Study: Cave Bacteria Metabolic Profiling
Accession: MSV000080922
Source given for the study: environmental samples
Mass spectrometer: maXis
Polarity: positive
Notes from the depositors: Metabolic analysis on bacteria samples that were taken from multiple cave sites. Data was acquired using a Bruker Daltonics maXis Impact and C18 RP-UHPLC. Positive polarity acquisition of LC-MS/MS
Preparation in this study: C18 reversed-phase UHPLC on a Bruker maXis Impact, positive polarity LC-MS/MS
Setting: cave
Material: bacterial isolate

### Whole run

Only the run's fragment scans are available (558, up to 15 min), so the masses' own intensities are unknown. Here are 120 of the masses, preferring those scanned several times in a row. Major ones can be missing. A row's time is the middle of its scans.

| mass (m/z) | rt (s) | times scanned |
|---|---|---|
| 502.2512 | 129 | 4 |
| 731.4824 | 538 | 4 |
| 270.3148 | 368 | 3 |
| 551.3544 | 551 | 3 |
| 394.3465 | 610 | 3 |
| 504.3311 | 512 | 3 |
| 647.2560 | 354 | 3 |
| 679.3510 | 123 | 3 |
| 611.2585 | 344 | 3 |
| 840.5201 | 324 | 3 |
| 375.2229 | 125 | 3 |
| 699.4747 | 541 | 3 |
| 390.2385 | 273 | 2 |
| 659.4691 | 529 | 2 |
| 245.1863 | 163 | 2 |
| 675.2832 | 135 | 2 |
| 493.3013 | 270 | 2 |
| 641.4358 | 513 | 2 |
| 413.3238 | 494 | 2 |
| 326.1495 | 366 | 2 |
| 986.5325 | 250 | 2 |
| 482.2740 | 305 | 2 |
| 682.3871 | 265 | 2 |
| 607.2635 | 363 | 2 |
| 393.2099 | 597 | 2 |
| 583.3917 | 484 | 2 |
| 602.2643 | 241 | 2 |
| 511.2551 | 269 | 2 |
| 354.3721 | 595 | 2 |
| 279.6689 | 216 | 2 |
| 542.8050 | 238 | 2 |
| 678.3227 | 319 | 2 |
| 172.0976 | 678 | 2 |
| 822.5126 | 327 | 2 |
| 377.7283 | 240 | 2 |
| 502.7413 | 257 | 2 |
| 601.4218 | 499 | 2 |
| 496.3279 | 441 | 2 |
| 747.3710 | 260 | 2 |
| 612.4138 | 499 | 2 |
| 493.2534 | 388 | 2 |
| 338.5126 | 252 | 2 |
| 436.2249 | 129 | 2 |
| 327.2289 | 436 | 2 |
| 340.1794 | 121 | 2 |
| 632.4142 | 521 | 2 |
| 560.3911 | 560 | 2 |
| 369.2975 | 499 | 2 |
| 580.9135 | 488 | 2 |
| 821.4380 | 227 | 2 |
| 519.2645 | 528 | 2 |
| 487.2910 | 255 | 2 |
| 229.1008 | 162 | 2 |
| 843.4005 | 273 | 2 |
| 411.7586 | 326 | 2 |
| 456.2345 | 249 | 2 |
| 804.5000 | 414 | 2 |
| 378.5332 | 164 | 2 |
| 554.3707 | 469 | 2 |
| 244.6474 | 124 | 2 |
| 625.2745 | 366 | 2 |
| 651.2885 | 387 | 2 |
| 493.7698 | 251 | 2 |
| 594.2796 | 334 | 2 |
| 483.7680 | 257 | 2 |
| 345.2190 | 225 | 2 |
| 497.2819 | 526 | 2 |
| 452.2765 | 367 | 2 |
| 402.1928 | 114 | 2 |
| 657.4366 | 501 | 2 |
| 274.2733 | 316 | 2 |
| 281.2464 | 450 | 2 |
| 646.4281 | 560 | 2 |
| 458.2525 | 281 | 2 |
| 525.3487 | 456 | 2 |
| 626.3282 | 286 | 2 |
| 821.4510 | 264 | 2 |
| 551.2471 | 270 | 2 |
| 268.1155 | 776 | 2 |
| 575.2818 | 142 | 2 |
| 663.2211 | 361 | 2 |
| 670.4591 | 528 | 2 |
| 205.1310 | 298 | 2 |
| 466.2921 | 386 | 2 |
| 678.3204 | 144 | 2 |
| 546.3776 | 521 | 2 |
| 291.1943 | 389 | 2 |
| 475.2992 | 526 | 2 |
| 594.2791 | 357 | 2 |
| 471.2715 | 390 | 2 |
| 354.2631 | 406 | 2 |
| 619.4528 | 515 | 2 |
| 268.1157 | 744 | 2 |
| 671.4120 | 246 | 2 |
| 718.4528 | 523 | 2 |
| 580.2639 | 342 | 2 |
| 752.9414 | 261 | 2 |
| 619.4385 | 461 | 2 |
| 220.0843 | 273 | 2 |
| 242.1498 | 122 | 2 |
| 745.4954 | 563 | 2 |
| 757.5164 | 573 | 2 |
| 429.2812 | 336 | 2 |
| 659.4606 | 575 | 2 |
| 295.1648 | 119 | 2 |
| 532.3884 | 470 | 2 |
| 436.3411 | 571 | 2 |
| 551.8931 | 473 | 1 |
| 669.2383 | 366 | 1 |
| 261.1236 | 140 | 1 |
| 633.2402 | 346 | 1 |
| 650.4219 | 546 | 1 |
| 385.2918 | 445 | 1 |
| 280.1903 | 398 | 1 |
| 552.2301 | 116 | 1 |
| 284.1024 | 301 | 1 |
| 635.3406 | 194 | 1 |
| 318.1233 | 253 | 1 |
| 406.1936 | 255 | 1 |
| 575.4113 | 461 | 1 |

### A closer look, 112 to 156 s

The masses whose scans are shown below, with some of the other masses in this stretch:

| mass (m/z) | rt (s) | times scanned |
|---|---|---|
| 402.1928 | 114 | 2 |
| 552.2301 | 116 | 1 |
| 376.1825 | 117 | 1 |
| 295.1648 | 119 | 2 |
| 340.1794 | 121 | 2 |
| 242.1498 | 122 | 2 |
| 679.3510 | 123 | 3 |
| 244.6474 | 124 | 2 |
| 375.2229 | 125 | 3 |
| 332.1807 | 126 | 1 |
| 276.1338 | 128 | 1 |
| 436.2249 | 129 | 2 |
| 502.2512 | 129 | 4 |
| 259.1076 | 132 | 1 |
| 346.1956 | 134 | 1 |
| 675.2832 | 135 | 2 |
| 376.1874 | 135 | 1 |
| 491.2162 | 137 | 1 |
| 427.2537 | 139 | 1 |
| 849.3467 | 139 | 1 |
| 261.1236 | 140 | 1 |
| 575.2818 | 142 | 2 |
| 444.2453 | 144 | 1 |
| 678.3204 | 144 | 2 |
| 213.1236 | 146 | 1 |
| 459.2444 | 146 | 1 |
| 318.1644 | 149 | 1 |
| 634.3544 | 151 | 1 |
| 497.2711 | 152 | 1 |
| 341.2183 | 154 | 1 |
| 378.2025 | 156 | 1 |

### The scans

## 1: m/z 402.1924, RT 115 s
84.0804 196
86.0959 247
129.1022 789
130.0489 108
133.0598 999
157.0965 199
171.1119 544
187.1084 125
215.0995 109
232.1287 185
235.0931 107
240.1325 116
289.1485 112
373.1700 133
By mass alone: 86.0959 C5H12N+, 84.0804 C5H10N+. Possible markers: 86.0959 (leucine or isoleucine immonium), 84.0804 (lysine or pipecolate immonium). No confident formula. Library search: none.

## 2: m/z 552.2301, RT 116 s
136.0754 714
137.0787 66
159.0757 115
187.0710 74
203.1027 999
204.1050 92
Tentatively CC(NC(=O)C(N)CC(=O)O)C(=O)NC(Cc1ccc(O)cc1)C(=O)N1CCCC1C(=O)NC(CO)C(=O)O or a related isomer (C24H33N5O10, [M+H]+). Estimated probability 0.55. Likely class: Polypeptides.
Peak formulas, by exact mass:
  m/z 203.1027 C8H15N2O4+
  m/z 187.0710 C7H11N2O4+
  m/z 159.0757 C6H11N2O3+
  m/z 136.0754 C8H10NO+

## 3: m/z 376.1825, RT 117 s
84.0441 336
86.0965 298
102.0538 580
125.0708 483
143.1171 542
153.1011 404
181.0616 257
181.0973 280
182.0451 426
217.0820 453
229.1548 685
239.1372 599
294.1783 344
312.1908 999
By mass alone: 102.0538 C4H8NO2+, 86.0965 C5H12N+. Possible markers: 86.0965 (leucine or isoleucine immonium). No confident formula. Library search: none.

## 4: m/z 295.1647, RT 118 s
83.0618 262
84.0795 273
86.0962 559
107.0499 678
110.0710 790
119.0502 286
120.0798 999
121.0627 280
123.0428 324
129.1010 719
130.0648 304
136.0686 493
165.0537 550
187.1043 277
[M+H]+ of C15H22N2O4; probably H-Tyr-Leu-OH, CC(C)CC(NC(=O)C(N)Cc1ccc(O)cc1)C(=O)O or a near isomer. Estimated probability 0.84. Likely class: Carboxylic acids and derivatives. This scan alone may not settle the call.
Peak formulas, by exact mass:
  m/z 165.0537 C9H9O3+ (loss of C6H14N2O)
  m/z 130.0648 C9H8N+ (loss of C6H15NO4)
  m/z 129.1010 C6H13N2O+ (loss of C9H10O3)
  m/z 123.0428 C7H7O2+ (loss of C8H16N2O2)
  m/z 121.0627 C3H9N2O3+ (loss of C12H14O)
  m/z 120.0798 C8H10N+ (loss of C7H13NO4)
  m/z 119.0502 C8H7O+ (loss of C7H16N2O3)
  m/z 107.0499 C7H7O+ (loss of C8H16N2O3)
  m/z 86.0962 C5H12N+
  m/z 84.0795 C5H10N+
  m/z 83.0618 C4H7N2+

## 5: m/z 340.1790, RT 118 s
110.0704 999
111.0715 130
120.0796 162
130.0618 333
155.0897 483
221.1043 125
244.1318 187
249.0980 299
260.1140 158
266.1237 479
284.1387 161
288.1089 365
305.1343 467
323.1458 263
Likely metal adduct ion. Estimated probability 0.62.

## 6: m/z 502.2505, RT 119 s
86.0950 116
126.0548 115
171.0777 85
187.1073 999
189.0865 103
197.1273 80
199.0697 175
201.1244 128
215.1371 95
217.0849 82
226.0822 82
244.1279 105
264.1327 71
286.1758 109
Likely formula C21H35N5O9 ([M+H]+, ion C21H36N5O9+). This scan alone may not settle the call. Estimated probability 0.82.
Peak formulas, by exact mass:
  m/z 286.1758 C13H24N3O4+
  m/z 226.0822 C9H12N3O4+
  m/z 217.0849 C13H13O3+
  m/z 201.1244 C9H17N2O3+
  m/z 189.0865 C7H13N2O4+
  m/z 187.1073 C8H15N2O3+
  m/z 171.0777 C7H11N2O3+
  m/z 126.0548 C6H8NO2+
  m/z 86.0950 C5H12N+

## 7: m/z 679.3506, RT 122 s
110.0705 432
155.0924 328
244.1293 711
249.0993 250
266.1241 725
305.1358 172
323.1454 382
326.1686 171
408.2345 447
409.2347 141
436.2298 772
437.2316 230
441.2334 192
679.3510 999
Likely formula C29H46N10O9 ([M+H]+, ion C29H47N10O9+). Estimated probability 0.97. Likely class: Polypeptides.
Peak formulas, by exact mass:
  m/z 679.3510 C29H47N10O9+ precursor
  m/z 155.0924 C6H11N4O+
  m/z 110.0705 C5H8N3+
Possible structures for C29H46N10O9 [M+H]+ (probability):
  CC(C)CC(NC(=O)CNC(=O)C(CCC(N)=O)NC(=O)C(N)Cc1cnc[nH]1)C(=O)N1CCCC1C(=O)NC(CCC(N)=O)C(=O)O (46%)
  CCC(C)C(NC(=O)CNC(=O)C(CCC(N)=O)NC(=O)C(N)Cc1cnc[nH]1)C(=O)N1CCCC1C(=O)NC(CCC(N)=O)C(=O)O (in silico) (5%)
  something else (49%)

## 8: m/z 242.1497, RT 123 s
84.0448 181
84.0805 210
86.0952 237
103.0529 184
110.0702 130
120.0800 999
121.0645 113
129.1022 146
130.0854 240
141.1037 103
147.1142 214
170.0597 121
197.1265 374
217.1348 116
Likely formula C11H19N3O3 ([M+H]+, ion C11H20N3O3+). Estimated probability 0.75. Likely class: Carboxylic acids and derivatives.
Peak formulas, by exact mass:
  m/z 197.1265 C10H17N2O2+ (loss of CH3NO)
  m/z 147.1142 C6H15N2O2+ (loss of C5H5NO)
  m/z 141.1037 C7H13N2O+ (loss of C4H7NO2)
  m/z 130.0854 C6H12NO2+ (loss of C5H8N2O)
  m/z 129.1022 C6H13N2O+ (loss of C5H7NO2)
  m/z 121.0645 C8H9O+ (loss of C3H11N3O2)
  m/z 120.0800 C8H10N+ (loss of C3H10N2O3)
  m/z 110.0702 C5H8N3+ (loss of C6H12O3)
  m/z 103.0529 C8H7+
  m/z 86.0952 C5H12N+ (loss of C6H8N2O3)
  m/z 84.0805 C5H10N+ (loss of C6H10N2O3)
  m/z 84.0448 C4H6NO+ (loss of C7H14N2O2)
Possible structures for C11H19N3O3 [M+H]+ (probability):
  CC(C)CC1NC(=O)C(CCC(N)=O)NC1=O (37%)
  3-(5-butan-2-yl-3,6-dioxopiperazin-2-yl)propanamide, CCC(C)C1NC(=O)C(CCC(N)=O)NC1=O (in silico) (3%)
  something else (60%)

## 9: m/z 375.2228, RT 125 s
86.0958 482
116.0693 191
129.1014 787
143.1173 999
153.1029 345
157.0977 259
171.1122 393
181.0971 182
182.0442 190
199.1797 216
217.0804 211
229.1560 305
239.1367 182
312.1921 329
Tentative composition C16H31N4O6+. Estimated probability 0.61.
Peak formulas, by exact mass:
  m/z 312.1921 C15H26N3O4+ (loss of CH5NO2)
  m/z 229.1560 C11H21N2O3+ (loss of C5H10N2O3)
  m/z 217.0804 C8H13N2O5+ (loss of C8H18N2O)
  m/z 199.1797 C11H23N2O+ (loss of C5H8N2O5)
  m/z 182.0442 C8H8NO4+
  m/z 181.0971 C9H13N2O2+ (loss of C7H18N2O4)
  m/z 171.1122 C8H15N2O2+
  m/z 157.0977 C7H13N2O2+
  m/z 153.1029 C8H13N2O+
  m/z 143.1173 C7H15N2O+
  m/z 129.1014 C6H13N2O+
  m/z 86.0958 C5H12N+

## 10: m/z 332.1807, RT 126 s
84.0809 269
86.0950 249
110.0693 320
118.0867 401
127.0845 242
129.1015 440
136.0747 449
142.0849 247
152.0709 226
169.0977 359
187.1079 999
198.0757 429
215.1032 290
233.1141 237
Likely formula C14H25N3O6 ([M+H]+, ion C14H26N3O6+). Estimated probability 0.94.
Peak formulas, by exact mass:
  m/z 233.1141 C9H17N2O5+ (loss of C5H9NO)
  m/z 215.1032 C9H15N2O4+ (loss of C5H11NO2)
  m/z 198.0757 C9H12NO4+ (loss of C5H14N2O2)
  m/z 187.1079 C8H15N2O3+ (loss of C6H11NO3)
  m/z 169.0977 C8H13N2O2+ (loss of C6H13NO4)
  m/z 152.0709 C8H10NO2+ (loss of C6H16N2O4)
  m/z 142.0849 C7H12NO2+ (loss of C7H14N2O4)
  m/z 136.0747 C8H10NO+ (loss of C6H16N2O5)
  m/z 129.1015 C6H13N2O+
  m/z 118.0867 C5H12NO2+
  m/z 86.0950 C5H12N+
  m/z 84.0809 C5H10N+
Possible structures for C14H25N3O6 [M+H]+ (probability):
  Asp-Val-Val, CC(C)C(NC(=O)C(NC(=O)C(N)CC(=O)O)C(C)C)C(=O)O (11%)
  something else (89%)

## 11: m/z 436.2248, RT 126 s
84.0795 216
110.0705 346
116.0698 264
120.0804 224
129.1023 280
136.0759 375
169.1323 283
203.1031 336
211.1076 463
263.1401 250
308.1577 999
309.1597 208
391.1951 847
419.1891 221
By mass alone: 116.0698 C5H10NO2+, 84.0795 C5H10N+. Possible markers: 84.0795 (lysine or pipecolate immonium). Candidate ion formulas, none certain: C25H30N3O4+, score 0.15. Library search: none.

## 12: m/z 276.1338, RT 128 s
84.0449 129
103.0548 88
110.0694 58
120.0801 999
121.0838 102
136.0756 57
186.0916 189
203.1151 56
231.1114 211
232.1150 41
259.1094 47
Tentatively Cyclo(S-Phe-S-Gln), NC(=O)CCC1NC(=O)C(Cc2ccccc2)NC1=O or a related isomer (C14H17N3O3, [M+H]+). Estimated probability 0.64. Likely class: Carboxylic acids and derivatives.
Peak formulas, by exact mass:
  m/z 259.1094 C14H15N2O3+ (loss of NH3)
  m/z 231.1114 C13H15N2O2+ (loss of CH3NO)
  m/z 186.0916 C12H12NO+ (loss of C2H6N2O2)
  m/z 136.0756 C8H10NO+ (loss of C6H8N2O2)
  m/z 120.0801 C8H10N+ (loss of C6H8N2O3)
  m/z 103.0548 C8H7+ (loss of C6H11N3O3)
  m/z 84.0449 C4H6NO+ (loss of C10H12N2O2)

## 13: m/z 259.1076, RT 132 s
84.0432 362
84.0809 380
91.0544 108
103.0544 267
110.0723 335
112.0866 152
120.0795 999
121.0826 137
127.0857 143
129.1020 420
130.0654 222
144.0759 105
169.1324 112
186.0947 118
Appears at about the same time as scan 12, and together they fit one molecule, C14H17N3O3, as [M+H]+ there and [M+H-NH3]+ here. Without that clue: Precursor loses C5H7NO3 to 130.0654. By mass alone: 84.0809 C5H10N+. Possible markers: 84.0809 (lysine or pipecolate immonium). No confident formula. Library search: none.

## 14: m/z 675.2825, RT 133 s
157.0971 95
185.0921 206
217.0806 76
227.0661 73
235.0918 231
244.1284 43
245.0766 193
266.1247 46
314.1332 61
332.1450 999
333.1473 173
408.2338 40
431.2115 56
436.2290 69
Likely formula C27H42N6O14 ([M+H]+, ion C27H43N6O14+). Estimated probability 0.97. Likely class: Polypeptides.
Peak formulas, by exact mass:
  m/z 244.1284 C10H18N3O4+
  m/z 185.0921 C8H13N2O3+
  m/z 157.0971 C7H13N2O2+

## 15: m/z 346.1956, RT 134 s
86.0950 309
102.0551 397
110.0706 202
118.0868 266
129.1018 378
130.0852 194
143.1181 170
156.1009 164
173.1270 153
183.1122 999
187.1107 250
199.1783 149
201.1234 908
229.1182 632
Tentatively Glu-Val-Val, CC(C)C(NC(=O)C(NC(=O)C(N)CCC(=O)O)C(C)C)C(=O)O or a related isomer (C15H27N3O6, [M+H]+). Estimated probability 0.51.
Peak formulas, by exact mass:
  m/z 229.1182 C10H17N2O4+ (loss of C5H11NO2)
  m/z 201.1234 C9H17N2O3+ (loss of C6H11NO3)
  m/z 199.1783 C11H23N2O+ (loss of C4H5NO5)
  m/z 187.1107 C13H15O+
  m/z 183.1122 C9H15N2O2+ (loss of C6H13NO4)
  m/z 173.1270 C8H17N2O2+ (loss of C7H11NO4)
  m/z 156.1009 C8H14NO2+ (loss of C7H14N2O4)
  m/z 143.1181 C7H15N2O+
  m/z 130.0852 C6H12NO2+
  m/z 129.1018 C6H13N2O+
  m/z 118.0868 C5H12NO2+
  m/z 110.0706 C5H8N3+
  m/z 102.0551 C4H8NO2+
  m/z 86.0950 C5H12N+
Possible structures for C15H27N3O6 [M+H]+ (probability):
  Glu-Val-Val, CC(C)C(NC(=O)C(NC(=O)C(N)CCC(=O)O)C(C)C)C(=O)O (37%)
  something else (63%)

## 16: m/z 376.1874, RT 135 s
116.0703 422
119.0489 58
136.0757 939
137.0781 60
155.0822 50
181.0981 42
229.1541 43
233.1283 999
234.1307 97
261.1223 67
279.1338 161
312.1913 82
Tentatively Pro-Tyr-Pro, O=C(NC(Cc1ccc(O)cc1)C(=O)N1CCCC1C(=O)O)C1CCCN1 or a related isomer (C19H25N3O5, [M+H]+). Estimated probability 0.63. Likely class: Polypeptides.
Peak formulas, by exact mass:
  m/z 279.1338 C14H19N2O4+ (loss of C5H7NO)
  m/z 261.1223 C14H17N2O3+ (loss of C5H9NO2)
  m/z 233.1283 C13H17N2O2+ (loss of C6H9NO3)
  m/z 229.1541 C11H21N2O3+ (loss of C8H5NO2)
  m/z 181.0981 C9H13N2O2+ (loss of C10H13NO3)
  m/z 155.0822 C7H11N2O2+
  m/z 136.0757 C8H10NO+
  m/z 119.0489 C8H7O+
  m/z 116.0703 C5H10NO2+

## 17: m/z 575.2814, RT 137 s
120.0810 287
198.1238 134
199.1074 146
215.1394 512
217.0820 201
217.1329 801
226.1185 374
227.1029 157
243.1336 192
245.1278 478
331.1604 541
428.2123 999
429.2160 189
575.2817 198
[M+H]+ of C27H38N6O8; probably NC(=O)CCC(NC(=O)C1CCCN1C(=O)C1CCCN1C(=O)C(N)Cc1ccccc1)C(=O)NC(CO)C(=O)O or a near isomer. Estimated probability 0.74. Likely class: Polypeptides.
Peak formulas, by exact mass:
  m/z 575.2817 C27H39N6O8+ precursor
  m/z 245.1278 C14H17N2O2+
  m/z 226.1185 C10H16N3O3+
  m/z 217.1329 C13H17N2O+
  m/z 215.1394 C10H19N2O3+
  m/z 199.1074 C9H15N2O3+
  m/z 198.1238 C9H16N3O2+
  m/z 120.0810 C8H10N+

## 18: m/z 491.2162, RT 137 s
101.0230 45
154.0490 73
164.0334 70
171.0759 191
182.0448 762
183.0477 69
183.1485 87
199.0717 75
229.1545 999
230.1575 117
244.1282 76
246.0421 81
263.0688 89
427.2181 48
Likely formula C20H34N4O8S ([M+H]+, ion C20H35N4O8S+). Estimated probability 0.97. Likely class: Polypeptides.
Peak formulas, by exact mass:
  m/z 244.1282 C10H18N3O4+
  m/z 229.1545 C11H21N2O3+
  m/z 199.0717 C8H11N2O4+
  m/z 183.1485 C10H19N2O+
  m/z 182.0448 C8H8NO4+
  m/z 171.0759 C7H11N2O3+
  m/z 164.0334 C8H6NO3+
  m/z 154.0490 C7H8NO3+
  m/z 101.0230 C4H5O3+

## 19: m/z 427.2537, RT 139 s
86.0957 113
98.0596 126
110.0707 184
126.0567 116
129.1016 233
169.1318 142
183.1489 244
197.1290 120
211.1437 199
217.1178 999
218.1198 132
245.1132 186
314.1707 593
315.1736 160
Likely formula C20H34N4O6 ([M+H]+, ion C20H35N4O6+). Estimated probability 0.97. Likely class: Polypeptides.
Peak formulas, by exact mass:
  m/z 314.1707 C14H24N3O5+ (loss of C6H11NO)
  m/z 245.1132 C10H17N2O5+ (loss of C10H18N2O)
  m/z 217.1178 C9H17N2O4+
  m/z 211.1437 C11H19N2O2+
  m/z 197.1290 C10H17N2O2+
  m/z 183.1489 C10H19N2O+
  m/z 169.1318 C9H17N2O+
  m/z 129.1016 C6H13N2O+
  m/z 126.0567 C6H8NO2+
  m/z 110.0707 C5H8N3+
  m/z 98.0596 C5H8NO+
  m/z 86.0957 C5H12N+
Possible structures for C20H34N4O6 [M+H]+ (probability):
  CCC(C)C(N)C(=O)N1CCCC1C(=O)N1CCCC1C(=O)NC(C(=O)O)C(C)O (in silico) (7%)
  CC(C)CC(N)C(=O)N1CCCC1C(=O)N1CCCC1C(=O)NC(C(=O)O)C(C)O (in silico) (5%)
  something else (88%)

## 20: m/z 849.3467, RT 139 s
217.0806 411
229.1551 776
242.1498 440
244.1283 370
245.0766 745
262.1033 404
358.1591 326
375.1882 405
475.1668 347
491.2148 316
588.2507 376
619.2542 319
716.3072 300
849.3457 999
No confident formula. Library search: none.

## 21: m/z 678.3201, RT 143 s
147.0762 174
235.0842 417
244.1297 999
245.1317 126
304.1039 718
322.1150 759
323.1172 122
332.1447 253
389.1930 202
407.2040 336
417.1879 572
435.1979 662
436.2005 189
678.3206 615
Tentative composition C29H44N9O10+. Estimated probability 0.61.
Peak formulas, by exact mass:
  m/z 678.3206 C29H44N9O10+ precursor
  m/z 147.0762 C5H11N2O3+

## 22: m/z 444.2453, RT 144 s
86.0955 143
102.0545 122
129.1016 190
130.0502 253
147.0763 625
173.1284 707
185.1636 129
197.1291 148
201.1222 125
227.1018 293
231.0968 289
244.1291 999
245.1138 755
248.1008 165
Likely formula C19H33N5O7 ([M+H]+, ion C19H34N5O7+). Estimated probability 0.93.
Peak formulas, by exact mass:
  m/z 248.1008 C7H14N5O5+ (loss of C12H20O2)
  m/z 245.1138 C10H17N2O5+ (loss of C9H17N3O2)
  m/z 244.1291 C10H18N3O4+
  m/z 231.0968 C9H15N2O5+
  m/z 227.1018 C10H15N2O4+
  m/z 197.1291 C10H17N2O2+
  m/z 173.1284 C8H17N2O2+
  m/z 147.0763 C5H11N2O3+
  m/z 130.0502 C5H8NO3+
  m/z 129.1016 C6H13N2O+
  m/z 102.0545 C4H8NO2+
  m/z 86.0955 C5H12N+

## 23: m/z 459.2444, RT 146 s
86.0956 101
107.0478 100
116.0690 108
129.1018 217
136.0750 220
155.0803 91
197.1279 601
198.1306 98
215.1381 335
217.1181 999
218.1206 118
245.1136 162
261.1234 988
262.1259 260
Likely formula C20H34N4O8 ([M+H]+, ion C20H35N4O8+). Estimated probability 0.88. Likely class: Polypeptides. This scan alone may not settle the call.
Peak formulas, by exact mass:
  m/z 245.1136 C10H17N2O5+
  m/z 217.1181 C9H17N2O4+
  m/z 215.1381 C10H19N2O3+
  m/z 197.1279 C10H17N2O2+
  m/z 155.0803 C7H11N2O2+
  m/z 136.0750 C8H10NO+
  m/z 129.1018 C6H13N2O+
  m/z 86.0956 C5H12N+
Possible structures for C20H34N4O8 [M+H]+ (probability):
  CCC(C)C(NC(=O)C(N)CCC(=O)O)C(=O)N1CCCC1C(=O)NC(C(=O)O)C(C)O (in silico) (7%)
  CC(C)CC(NC(=O)C(N)CCC(=O)O)C(=O)N1CCCC1C(=O)NC(C(=O)O)C(C)O (in silico) (5%)
  something else (88%)

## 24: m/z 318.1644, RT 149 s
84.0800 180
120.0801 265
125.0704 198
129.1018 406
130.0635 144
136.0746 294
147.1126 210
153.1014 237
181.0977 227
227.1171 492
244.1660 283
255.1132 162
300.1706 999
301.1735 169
Tentative composition C13H24N3O6+. This scan alone may not settle the call. Estimated probability 0.66.
Peak formulas, by exact mass:
  m/z 244.1660 C11H22N3O3+ (loss of C2H2O3)
  m/z 181.0977 C9H13N2O2+ (loss of C4H11NO4)
  m/z 153.1014 C8H13N2O+ (loss of C5H11NO5)
  m/z 147.1126 C6H15N2O2+ (loss of C7H9NO4)
  m/z 136.0746 C8H10NO+ (loss of C5H14N2O5)
  m/z 130.0635 C9H8N+
  m/z 129.1018 C6H13N2O+ (loss of C7H11NO5)
  m/z 125.0704 C6H9N2O+ (loss of C7H15NO5)
  m/z 120.0801 C8H10N+ (loss of C5H14N2O6)
  m/z 84.0800 C5H10N+

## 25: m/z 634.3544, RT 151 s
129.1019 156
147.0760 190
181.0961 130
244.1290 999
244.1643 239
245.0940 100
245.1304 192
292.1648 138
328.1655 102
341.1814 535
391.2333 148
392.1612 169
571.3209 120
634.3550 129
Likely formula C30H47N7O8 ([M+H]+, ion C30H48N7O8+). Estimated probability 0.96.
Peak formulas, by exact mass:
  m/z 634.3550 C30H48N7O8+ precursor
  m/z 571.3209 C29H43N6O6+ (loss of CH5NO2)
  m/z 392.1612 C17H22N5O6+
  m/z 244.1643 C11H22N3O3+
  m/z 181.0961 C9H13N2O2+
  m/z 147.0760 C5H11N2O3+
  m/z 129.1019 C6H13N2O+

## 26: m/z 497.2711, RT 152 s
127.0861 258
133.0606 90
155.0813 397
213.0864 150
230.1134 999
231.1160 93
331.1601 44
Tentatively CCC(C)C(NC(=O)C1CCCN1C(=O)CN)C(=O)N1CCCC1C(=O)NC(CC(N)=O)C(=O)O or a related isomer (C22H36N6O7, [M+H]+). Estimated probability 0.52.
Peak formulas, by exact mass:
  m/z 331.1601 C13H23N4O6+ (loss of C9H14N2O)
  m/z 230.1134 C9H16N3O4+
  m/z 155.0813 C7H11N2O2+
  m/z 133.0606 C4H9N2O3+
  m/z 127.0861 C6H11N2O+

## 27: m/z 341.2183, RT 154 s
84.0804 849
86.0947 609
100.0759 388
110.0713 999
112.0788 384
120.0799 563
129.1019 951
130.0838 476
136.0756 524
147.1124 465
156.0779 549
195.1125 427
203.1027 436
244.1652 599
Tentative composition C16H29N4O4+. This ion alone may not settle the call. Estimated probability 0.77.
Peak formulas, by exact mass:
  m/z 244.1652 C11H22N3O3+ (loss of C5H7NO)
  m/z 203.1027 C8H15N2O4+ (loss of C8H14N2)
  m/z 195.1125 C10H15N2O2+ (loss of C6H14N2O2)
  m/z 156.0779 C6H10N3O2+ (loss of C10H19NO2)
  m/z 147.1124 C6H15N2O2+ (loss of C10H14N2O2)
  m/z 136.0756 C8H10NO+
  m/z 129.1019 C6H13N2O+
  m/z 120.0799 C8H10N+
  m/z 110.0713 C5H8N3+
  m/z 100.0759 C5H10NO+
  m/z 86.0947 C5H12N+
  m/z 84.0804 C5H10N+

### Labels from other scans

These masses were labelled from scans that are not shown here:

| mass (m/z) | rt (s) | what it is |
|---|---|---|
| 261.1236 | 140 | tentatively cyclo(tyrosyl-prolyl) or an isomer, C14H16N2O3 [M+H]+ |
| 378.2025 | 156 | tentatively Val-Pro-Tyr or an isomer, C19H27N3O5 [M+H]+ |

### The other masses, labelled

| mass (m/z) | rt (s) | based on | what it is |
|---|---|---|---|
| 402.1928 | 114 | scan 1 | unknown |
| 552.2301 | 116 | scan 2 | tentatively CC(NC(=O)C(N)CC(=O)O)C(=O)NC(Cc1ccc(O)cc1)C(=O)N1CCCC1C(=O)NC(CO)C(=O)O or an isomer, C24H33N5O10 [M+H]+ |
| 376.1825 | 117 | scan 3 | unknown |
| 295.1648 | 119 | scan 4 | likely H-Tyr-Leu-OH or an isomer, C15H22N2O4 [M+H]+ |
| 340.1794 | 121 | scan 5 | probably a metal adduct ion |
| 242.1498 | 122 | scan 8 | probably C11H19N3O3 [M+H]+ |
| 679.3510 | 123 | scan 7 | probably C29H46N10O9 [M+H]+ |
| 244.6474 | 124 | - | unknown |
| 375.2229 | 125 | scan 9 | tentatively C16H31N4O6+ |
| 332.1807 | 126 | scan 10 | probably C14H25N3O6 [M+H]+ |
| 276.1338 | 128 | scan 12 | tentatively Cyclo(S-Phe-S-Gln) or an isomer, C14H17N3O3 [M+H]+ |
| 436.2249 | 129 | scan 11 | unknown |
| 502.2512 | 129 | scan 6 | probably C21H35N5O9 [M+H]+ |
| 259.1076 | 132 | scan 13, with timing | probably [M+H-NH3]+ of the molecule that gives 276.1338 (tentatively Cyclo(S-Phe-S-Gln) or an isomer) |
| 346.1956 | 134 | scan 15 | tentatively Glu-Val-Val or an isomer, C15H27N3O6 [M+H]+ |
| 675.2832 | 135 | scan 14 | probably C27H42N6O14 [M+H]+ |
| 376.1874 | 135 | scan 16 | tentatively Pro-Tyr-Pro or an isomer, C19H25N3O5 [M+H]+ |
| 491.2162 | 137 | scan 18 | probably C20H34N4O8S [M+H]+ |
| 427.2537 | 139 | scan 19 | probably C20H34N4O6 [M+H]+ |
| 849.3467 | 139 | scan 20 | unknown |
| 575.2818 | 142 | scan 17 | likely NC(=O)CCC(NC(=O)C1CCCN1C(=O)C1CCCN1C(=O)C(N)Cc1ccccc1)C(=O)NC(CO)C(=O)O or an isomer, C27H38N6O8 [M+H]+ |
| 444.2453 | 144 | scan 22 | probably C19H33N5O7 [M+H]+ |
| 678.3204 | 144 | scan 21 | tentatively C29H44N9O10+ |
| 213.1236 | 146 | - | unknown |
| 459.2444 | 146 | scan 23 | probably C20H34N4O8 [M+H]+ |
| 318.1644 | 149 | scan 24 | tentatively C13H24N3O6+ |
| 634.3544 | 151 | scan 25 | probably C30H47N7O8 [M+H]+ |
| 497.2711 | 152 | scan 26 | tentatively CCC(C)C(NC(=O)C1CCCN1C(=O)CN)C(=O)N1CCCC1C(=O)NC(CC(N)=O)C(=O)O or an isomer, C22H36N6O7 [M+H]+ |
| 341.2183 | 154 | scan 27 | tentatively C16H29N4O4+ |

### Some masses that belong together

- At 128 s, 2 masses probably come from one molecule, tentatively Cyclo(S-Phe-S-Gln) or an isomer (C14H17N3O3): 276.1338 [M+H]+ and 259.1076 [M+H-NH3]+.